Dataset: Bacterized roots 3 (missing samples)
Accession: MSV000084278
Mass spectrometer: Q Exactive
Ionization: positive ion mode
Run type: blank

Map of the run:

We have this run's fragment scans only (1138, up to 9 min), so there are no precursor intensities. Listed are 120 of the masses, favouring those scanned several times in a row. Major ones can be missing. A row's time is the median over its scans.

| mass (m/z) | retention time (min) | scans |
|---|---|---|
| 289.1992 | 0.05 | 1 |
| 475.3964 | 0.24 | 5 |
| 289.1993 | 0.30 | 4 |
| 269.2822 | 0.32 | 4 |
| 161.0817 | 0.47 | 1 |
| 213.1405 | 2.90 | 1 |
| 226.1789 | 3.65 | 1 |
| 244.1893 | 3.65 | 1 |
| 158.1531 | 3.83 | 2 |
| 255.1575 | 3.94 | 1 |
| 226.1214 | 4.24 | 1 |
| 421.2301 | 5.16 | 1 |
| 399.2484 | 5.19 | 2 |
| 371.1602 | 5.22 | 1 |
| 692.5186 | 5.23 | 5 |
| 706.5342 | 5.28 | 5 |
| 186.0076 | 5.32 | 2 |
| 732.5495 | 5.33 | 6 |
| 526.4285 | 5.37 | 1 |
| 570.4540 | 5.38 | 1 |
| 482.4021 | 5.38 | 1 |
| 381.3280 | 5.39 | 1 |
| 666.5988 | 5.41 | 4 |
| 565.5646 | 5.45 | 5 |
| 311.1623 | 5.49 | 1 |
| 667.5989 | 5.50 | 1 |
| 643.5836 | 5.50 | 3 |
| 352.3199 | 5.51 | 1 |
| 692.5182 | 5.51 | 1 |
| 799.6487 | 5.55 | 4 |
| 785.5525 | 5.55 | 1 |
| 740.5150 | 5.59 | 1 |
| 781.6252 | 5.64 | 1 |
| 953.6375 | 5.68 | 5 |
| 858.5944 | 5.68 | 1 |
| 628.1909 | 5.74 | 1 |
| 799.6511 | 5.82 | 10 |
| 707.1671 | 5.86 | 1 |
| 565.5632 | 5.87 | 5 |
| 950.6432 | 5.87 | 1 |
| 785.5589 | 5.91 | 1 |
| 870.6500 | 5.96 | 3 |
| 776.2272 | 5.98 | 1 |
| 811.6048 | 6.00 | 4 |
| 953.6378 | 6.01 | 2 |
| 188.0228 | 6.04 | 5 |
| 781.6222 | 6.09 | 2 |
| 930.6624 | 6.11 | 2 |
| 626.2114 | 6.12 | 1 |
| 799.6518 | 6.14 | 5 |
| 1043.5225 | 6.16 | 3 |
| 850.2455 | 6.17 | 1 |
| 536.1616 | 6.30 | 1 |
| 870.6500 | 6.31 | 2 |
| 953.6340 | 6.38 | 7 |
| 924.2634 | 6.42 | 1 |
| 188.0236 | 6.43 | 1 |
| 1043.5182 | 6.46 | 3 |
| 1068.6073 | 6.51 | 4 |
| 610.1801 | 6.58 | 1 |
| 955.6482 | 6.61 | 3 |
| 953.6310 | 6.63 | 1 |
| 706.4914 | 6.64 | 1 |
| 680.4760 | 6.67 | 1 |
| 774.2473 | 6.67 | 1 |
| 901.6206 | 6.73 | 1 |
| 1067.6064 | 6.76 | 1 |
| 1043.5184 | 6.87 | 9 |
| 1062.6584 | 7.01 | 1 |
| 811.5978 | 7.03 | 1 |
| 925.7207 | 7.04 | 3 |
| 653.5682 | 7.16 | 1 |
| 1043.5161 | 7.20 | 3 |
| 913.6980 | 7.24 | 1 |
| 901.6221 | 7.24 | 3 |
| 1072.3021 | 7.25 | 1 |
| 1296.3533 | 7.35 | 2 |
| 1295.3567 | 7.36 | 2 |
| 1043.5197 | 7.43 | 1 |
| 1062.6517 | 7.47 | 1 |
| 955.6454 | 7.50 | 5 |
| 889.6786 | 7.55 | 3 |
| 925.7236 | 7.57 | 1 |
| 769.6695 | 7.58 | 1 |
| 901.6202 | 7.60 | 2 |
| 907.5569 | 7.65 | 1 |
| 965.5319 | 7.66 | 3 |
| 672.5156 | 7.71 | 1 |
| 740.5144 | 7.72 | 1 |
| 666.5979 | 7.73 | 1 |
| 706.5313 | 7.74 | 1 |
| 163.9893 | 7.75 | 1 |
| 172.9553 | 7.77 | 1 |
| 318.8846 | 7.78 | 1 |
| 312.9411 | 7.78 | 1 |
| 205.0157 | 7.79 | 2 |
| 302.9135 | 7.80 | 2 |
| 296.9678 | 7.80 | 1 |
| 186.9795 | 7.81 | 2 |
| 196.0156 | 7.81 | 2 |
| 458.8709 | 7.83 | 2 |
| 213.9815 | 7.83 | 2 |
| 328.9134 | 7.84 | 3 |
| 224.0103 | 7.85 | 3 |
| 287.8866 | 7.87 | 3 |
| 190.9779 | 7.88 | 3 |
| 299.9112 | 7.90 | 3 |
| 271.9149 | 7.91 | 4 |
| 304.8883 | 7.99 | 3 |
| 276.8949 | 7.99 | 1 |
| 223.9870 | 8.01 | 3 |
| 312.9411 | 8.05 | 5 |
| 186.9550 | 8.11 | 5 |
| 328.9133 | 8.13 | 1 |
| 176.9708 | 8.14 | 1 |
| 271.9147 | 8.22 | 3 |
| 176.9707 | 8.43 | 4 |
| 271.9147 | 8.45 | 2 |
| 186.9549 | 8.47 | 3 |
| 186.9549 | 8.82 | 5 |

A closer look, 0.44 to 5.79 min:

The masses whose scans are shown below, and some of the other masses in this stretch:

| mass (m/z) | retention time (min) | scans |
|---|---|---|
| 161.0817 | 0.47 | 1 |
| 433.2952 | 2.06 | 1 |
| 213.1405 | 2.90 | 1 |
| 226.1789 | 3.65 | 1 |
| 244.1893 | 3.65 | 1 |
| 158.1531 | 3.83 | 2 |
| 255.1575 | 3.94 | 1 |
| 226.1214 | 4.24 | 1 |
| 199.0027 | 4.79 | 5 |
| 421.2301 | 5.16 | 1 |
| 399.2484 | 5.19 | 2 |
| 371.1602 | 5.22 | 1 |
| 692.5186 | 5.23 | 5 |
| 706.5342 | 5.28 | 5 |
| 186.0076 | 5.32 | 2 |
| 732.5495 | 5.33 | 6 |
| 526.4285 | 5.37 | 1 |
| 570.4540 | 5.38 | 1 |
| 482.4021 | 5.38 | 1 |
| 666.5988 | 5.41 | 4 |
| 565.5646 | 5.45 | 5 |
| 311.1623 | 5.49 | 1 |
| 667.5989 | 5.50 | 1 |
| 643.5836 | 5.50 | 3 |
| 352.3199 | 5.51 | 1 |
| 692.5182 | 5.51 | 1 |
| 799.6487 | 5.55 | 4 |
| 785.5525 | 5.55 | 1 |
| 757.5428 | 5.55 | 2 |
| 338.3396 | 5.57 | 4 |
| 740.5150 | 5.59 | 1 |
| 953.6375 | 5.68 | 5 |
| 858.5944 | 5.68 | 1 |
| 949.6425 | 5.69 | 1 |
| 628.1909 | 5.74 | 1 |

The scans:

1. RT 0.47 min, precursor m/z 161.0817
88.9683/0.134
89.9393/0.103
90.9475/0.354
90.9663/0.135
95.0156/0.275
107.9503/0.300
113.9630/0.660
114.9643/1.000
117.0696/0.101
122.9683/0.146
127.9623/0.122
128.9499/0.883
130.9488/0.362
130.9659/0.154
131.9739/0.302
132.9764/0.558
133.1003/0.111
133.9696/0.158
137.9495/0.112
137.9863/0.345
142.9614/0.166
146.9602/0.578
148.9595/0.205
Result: Reads as inorganic or metal-containing ion. Confidence 0.80.

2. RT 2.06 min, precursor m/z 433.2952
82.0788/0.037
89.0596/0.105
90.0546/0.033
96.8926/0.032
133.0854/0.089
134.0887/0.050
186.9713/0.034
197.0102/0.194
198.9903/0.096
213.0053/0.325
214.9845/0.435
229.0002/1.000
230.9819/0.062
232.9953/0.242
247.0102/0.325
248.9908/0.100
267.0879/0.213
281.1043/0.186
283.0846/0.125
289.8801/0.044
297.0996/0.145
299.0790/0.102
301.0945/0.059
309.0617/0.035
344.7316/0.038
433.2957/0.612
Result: No confident formula. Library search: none.

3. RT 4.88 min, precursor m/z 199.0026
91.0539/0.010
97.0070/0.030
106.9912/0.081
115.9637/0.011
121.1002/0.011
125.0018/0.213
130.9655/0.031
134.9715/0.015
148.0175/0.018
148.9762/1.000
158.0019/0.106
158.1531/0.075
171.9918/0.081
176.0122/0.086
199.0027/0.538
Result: Precursor loses C2H2O3 to 125.0018. No confident formula. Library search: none.

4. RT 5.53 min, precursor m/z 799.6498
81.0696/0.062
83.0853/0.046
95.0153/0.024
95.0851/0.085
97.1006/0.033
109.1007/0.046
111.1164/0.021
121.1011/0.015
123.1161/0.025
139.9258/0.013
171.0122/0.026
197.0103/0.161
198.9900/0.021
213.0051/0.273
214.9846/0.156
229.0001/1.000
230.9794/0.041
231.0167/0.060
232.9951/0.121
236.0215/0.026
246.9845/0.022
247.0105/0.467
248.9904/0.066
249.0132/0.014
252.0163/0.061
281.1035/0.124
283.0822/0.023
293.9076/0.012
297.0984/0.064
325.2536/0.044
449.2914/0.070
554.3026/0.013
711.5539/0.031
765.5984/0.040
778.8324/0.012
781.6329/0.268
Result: No confident formula. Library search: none.

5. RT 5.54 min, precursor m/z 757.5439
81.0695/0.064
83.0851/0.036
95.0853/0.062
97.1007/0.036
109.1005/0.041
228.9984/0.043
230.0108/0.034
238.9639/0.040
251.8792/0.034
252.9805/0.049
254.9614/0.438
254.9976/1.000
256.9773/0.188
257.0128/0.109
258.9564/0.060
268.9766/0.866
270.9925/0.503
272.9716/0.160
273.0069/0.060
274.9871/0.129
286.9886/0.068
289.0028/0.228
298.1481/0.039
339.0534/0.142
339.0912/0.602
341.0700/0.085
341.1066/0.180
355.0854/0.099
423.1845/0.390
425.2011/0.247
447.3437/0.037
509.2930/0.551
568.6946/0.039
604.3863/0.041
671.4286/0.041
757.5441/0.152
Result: Ion formula probably C41H78N2O8P+. Another ion of the same compound would help confirm this.

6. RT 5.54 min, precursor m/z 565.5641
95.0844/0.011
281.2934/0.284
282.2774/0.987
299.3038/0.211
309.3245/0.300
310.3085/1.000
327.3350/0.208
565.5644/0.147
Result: [M+H]+ of C36H72N2O2; probably N-[2-(hexadecanoylamino)ethyl]octadecanamide, CCCCCCCCCCCCCCCCCC(=O)NCCNC(=O)CCCCCCCCCCCCCCC or a near isomer. Confidence 0.73. Likely class: Fatty Acyls.
Assigned peaks: 565.5644 C36H73N2O2+ (precursor); 327.3350 C20H43N2O+; 310.3085 C20H40NO+; 309.3245 C20H41N2+; 299.3038 C18H39N2O+; 282.2774 C18H36NO+; 281.2934 C18H37N2+

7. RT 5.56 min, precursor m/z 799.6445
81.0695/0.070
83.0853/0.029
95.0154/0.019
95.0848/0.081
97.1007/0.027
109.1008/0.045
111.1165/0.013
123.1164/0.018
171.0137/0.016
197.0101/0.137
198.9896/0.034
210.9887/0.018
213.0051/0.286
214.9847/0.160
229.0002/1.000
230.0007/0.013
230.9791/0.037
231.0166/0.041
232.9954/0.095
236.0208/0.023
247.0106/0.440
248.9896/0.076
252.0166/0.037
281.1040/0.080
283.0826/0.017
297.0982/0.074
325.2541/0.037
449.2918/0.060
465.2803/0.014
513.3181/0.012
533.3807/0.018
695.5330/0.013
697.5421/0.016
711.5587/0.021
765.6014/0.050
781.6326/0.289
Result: Precursor loses H2O to 781.6326. No confident formula. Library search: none.

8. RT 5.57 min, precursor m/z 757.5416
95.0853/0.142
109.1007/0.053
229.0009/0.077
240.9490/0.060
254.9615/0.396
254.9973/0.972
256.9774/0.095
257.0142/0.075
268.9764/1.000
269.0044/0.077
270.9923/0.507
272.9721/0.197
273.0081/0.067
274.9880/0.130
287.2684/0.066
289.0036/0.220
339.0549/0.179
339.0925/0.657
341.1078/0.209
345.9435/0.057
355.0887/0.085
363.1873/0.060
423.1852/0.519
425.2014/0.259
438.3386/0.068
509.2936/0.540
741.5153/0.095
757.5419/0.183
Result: Ion formula probably C39H79N2NaO8P+. Another ion of the same compound would help confirm this.

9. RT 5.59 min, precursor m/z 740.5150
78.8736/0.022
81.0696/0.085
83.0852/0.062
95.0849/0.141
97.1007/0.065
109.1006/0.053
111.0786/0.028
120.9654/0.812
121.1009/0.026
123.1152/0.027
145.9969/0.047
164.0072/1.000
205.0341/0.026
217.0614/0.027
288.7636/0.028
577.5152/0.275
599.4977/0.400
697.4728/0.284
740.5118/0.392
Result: Ion C39H76NNaO8P+, likely [M+Na]+ of C39H76NO8P; structure open. Confidence 0.88. Likely class: Glycerophospholipids.
Assigned peaks: 740.5118 C39H76NNaO8P+ (precursor); 697.4728 C37H71NaO8P+; 599.4977 C37H68NaO4+; 577.5152 C37H69O4+; 164.0072 C2H8NNaO4P+; 145.9969 C2H6NNaO3P+; 109.1006 C8H13+; 97.1007 C7H13+; 95.0849 C7H11+; 83.0852 C6H11+; 81.0696 C6H9+

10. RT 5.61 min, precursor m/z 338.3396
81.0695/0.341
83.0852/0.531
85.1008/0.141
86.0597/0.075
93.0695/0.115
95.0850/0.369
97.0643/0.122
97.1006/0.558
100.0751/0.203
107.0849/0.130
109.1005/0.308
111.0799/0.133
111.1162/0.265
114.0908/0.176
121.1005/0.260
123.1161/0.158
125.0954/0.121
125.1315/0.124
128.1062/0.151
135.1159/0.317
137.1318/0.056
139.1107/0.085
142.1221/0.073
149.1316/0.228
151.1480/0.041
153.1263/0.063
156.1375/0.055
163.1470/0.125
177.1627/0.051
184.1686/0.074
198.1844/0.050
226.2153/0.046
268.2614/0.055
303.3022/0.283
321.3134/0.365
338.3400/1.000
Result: Ion C22H44NO+, likely [M+H]+ of C22H43NO; structure open. Confidence 0.98. Likely class: Fatty Acyls.
Assigned peaks: 338.3400 C22H44NO+ (precursor); 321.3134 C22H41O+; 303.3022 C22H39+; 268.2614 C17H34NO+; 226.2153 C14H28NO+; 198.1844 C12H24NO+; 184.1686 C11H22NO+; 177.1627 C13H21+; 163.1470 C12H19+; 156.1375 C9H18NO+; 153.1263 C10H17O+; 151.1480 C11H19+; 149.1316 C11H17+; 142.1221 C8H16NO+; 139.1107 C9H15O+; 137.1318 C10H17+; 135.1159 C10H15+; 128.1062 C7H14NO+; 125.1315 C9H17+; 125.0954 C8H13O+; 123.1161 C9H15+; 121.1005 C9H13+; 114.0908 C6H12NO+; 111.1162 C8H15+; 111.0799 C7H11O+; 109.1005 C8H13+; 107.0849 C8H11+; 100.0751 C5H10NO+; 97.1006 C7H13+; 97.0643 C6H9O+; 95.0850 C7H11+; 93.0695 C7H9+; 86.0597 C4H8NO+; 85.1008 C6H13+; 83.0852 C6H11+; 81.0695 C6H9+

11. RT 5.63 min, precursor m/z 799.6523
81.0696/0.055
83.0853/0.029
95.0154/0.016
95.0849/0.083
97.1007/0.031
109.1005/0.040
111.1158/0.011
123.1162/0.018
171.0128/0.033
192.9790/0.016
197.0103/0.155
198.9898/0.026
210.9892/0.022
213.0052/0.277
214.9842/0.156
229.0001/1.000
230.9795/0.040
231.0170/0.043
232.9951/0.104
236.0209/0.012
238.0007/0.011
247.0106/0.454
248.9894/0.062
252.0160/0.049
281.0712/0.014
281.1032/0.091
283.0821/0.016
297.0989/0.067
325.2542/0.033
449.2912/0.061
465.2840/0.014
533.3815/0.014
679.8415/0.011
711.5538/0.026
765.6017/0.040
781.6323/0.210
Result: No confident formula. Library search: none.

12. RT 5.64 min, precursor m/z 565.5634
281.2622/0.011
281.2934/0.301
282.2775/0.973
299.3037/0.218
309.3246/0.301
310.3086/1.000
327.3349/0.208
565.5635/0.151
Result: [M+H]+ of C36H72N2O2; probably N-[2-(hexadecanoylamino)ethyl]octadecanamide, CCCCCCCCCCCCCCCCCC(=O)NCCNC(=O)CCCCCCCCCCCCCCC or a near isomer. Confidence 0.73. Likely class: Fatty Acyls.
Assigned peaks: 565.5635 C36H73N2O2+ (precursor); 327.3349 C20H43N2O+; 310.3086 C20H40NO+; 309.3246 C20H41N2+; 299.3037 C18H39N2O+; 282.2775 C18H36NO+; 281.2934 C18H37N2+

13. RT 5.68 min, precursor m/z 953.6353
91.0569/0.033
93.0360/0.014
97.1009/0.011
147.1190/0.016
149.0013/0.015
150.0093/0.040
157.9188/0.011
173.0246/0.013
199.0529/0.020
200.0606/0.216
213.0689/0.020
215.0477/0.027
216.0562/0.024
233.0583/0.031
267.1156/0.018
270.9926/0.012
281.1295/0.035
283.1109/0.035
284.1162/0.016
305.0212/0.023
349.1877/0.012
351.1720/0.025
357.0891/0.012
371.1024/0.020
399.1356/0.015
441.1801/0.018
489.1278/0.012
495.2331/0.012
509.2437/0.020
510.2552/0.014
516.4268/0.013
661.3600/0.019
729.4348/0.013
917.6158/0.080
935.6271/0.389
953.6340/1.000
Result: Precursor loses H2O to 935.6271, 2 H2O to 917.6158. No confident formula. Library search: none.

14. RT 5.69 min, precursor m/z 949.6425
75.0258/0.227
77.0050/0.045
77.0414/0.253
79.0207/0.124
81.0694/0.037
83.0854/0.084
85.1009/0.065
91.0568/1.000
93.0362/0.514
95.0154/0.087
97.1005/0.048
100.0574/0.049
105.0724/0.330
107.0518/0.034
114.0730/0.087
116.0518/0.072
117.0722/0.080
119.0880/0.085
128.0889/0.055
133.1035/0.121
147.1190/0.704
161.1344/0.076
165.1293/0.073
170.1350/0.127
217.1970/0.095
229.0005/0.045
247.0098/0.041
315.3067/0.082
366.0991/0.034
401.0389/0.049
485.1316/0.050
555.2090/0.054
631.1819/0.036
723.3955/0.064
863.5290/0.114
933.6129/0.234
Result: No confident formula. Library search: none.

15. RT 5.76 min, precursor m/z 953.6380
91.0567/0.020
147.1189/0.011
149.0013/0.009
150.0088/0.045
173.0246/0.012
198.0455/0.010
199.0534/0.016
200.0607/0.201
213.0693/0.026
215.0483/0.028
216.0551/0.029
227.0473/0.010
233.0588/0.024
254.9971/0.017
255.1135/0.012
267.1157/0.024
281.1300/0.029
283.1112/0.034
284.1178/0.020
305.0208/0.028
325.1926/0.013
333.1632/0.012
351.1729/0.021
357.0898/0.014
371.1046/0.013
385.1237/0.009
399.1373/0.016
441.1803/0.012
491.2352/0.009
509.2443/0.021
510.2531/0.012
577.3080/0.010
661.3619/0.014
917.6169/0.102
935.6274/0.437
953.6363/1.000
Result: Precursor loses H2O to 935.6274, 2 H2O to 917.6169. No confident formula. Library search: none.

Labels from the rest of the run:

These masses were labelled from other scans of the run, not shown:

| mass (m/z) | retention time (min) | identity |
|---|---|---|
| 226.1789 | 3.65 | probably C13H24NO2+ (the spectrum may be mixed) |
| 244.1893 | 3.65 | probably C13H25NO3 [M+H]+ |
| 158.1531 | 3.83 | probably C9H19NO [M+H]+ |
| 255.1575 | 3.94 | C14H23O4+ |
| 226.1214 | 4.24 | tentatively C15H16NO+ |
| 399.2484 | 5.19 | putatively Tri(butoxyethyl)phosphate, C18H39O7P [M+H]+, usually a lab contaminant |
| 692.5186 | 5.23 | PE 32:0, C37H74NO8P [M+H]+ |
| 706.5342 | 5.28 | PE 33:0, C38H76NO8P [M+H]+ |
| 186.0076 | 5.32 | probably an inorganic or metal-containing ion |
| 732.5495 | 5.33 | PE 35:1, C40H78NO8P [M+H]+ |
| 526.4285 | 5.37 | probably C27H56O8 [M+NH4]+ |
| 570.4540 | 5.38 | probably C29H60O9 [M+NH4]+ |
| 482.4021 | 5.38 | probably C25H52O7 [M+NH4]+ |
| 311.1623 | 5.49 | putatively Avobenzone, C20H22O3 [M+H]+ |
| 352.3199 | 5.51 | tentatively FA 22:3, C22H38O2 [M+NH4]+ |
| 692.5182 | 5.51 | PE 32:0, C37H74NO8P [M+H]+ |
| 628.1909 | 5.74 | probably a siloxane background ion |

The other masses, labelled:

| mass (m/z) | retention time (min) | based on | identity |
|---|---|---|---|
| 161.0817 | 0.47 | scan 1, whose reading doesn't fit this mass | unlabelled |
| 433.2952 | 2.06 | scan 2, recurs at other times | unlabelled (perhaps background, or a peak's tail) |
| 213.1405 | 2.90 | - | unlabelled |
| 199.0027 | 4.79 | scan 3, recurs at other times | unlabelled (perhaps background, or a peak's tail) |
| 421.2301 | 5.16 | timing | probably [M+Na]+ of the molecule that gives 399.2484 (putatively Tri(butoxyethyl)phosphate), usually a lab contaminant |
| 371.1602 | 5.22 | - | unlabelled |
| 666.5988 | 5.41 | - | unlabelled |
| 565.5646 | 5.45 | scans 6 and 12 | likely N-[2-(hexadecanoylamino)ethyl]octadecanamide or an isomer, C36H72N2O2 [M+H]+, usually a lab contaminant |
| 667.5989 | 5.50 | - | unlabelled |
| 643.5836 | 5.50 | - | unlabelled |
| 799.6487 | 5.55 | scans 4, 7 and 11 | unlabelled |
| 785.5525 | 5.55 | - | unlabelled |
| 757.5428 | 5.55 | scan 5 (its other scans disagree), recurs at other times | tentatively C41H78N2O8P+ (perhaps background, or a peak's tail) |
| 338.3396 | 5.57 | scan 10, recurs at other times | probably C22H43NO [M+H]+ (perhaps background, or a peak's tail) |
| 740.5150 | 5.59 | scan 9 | probably C39H76NO8P [M+Na]+ |
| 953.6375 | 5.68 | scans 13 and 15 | unlabelled |
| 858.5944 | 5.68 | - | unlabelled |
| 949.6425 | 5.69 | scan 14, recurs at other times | unlabelled (perhaps background, or a peak's tail) |

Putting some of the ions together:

- At 5.19 min, 2 masses probably come from one molecule, putatively Tri(butoxyethyl)phosphate (C18H39O7P), usually a lab contaminant: 399.2484 [M+H]+ and 421.2301 [M+Na]+.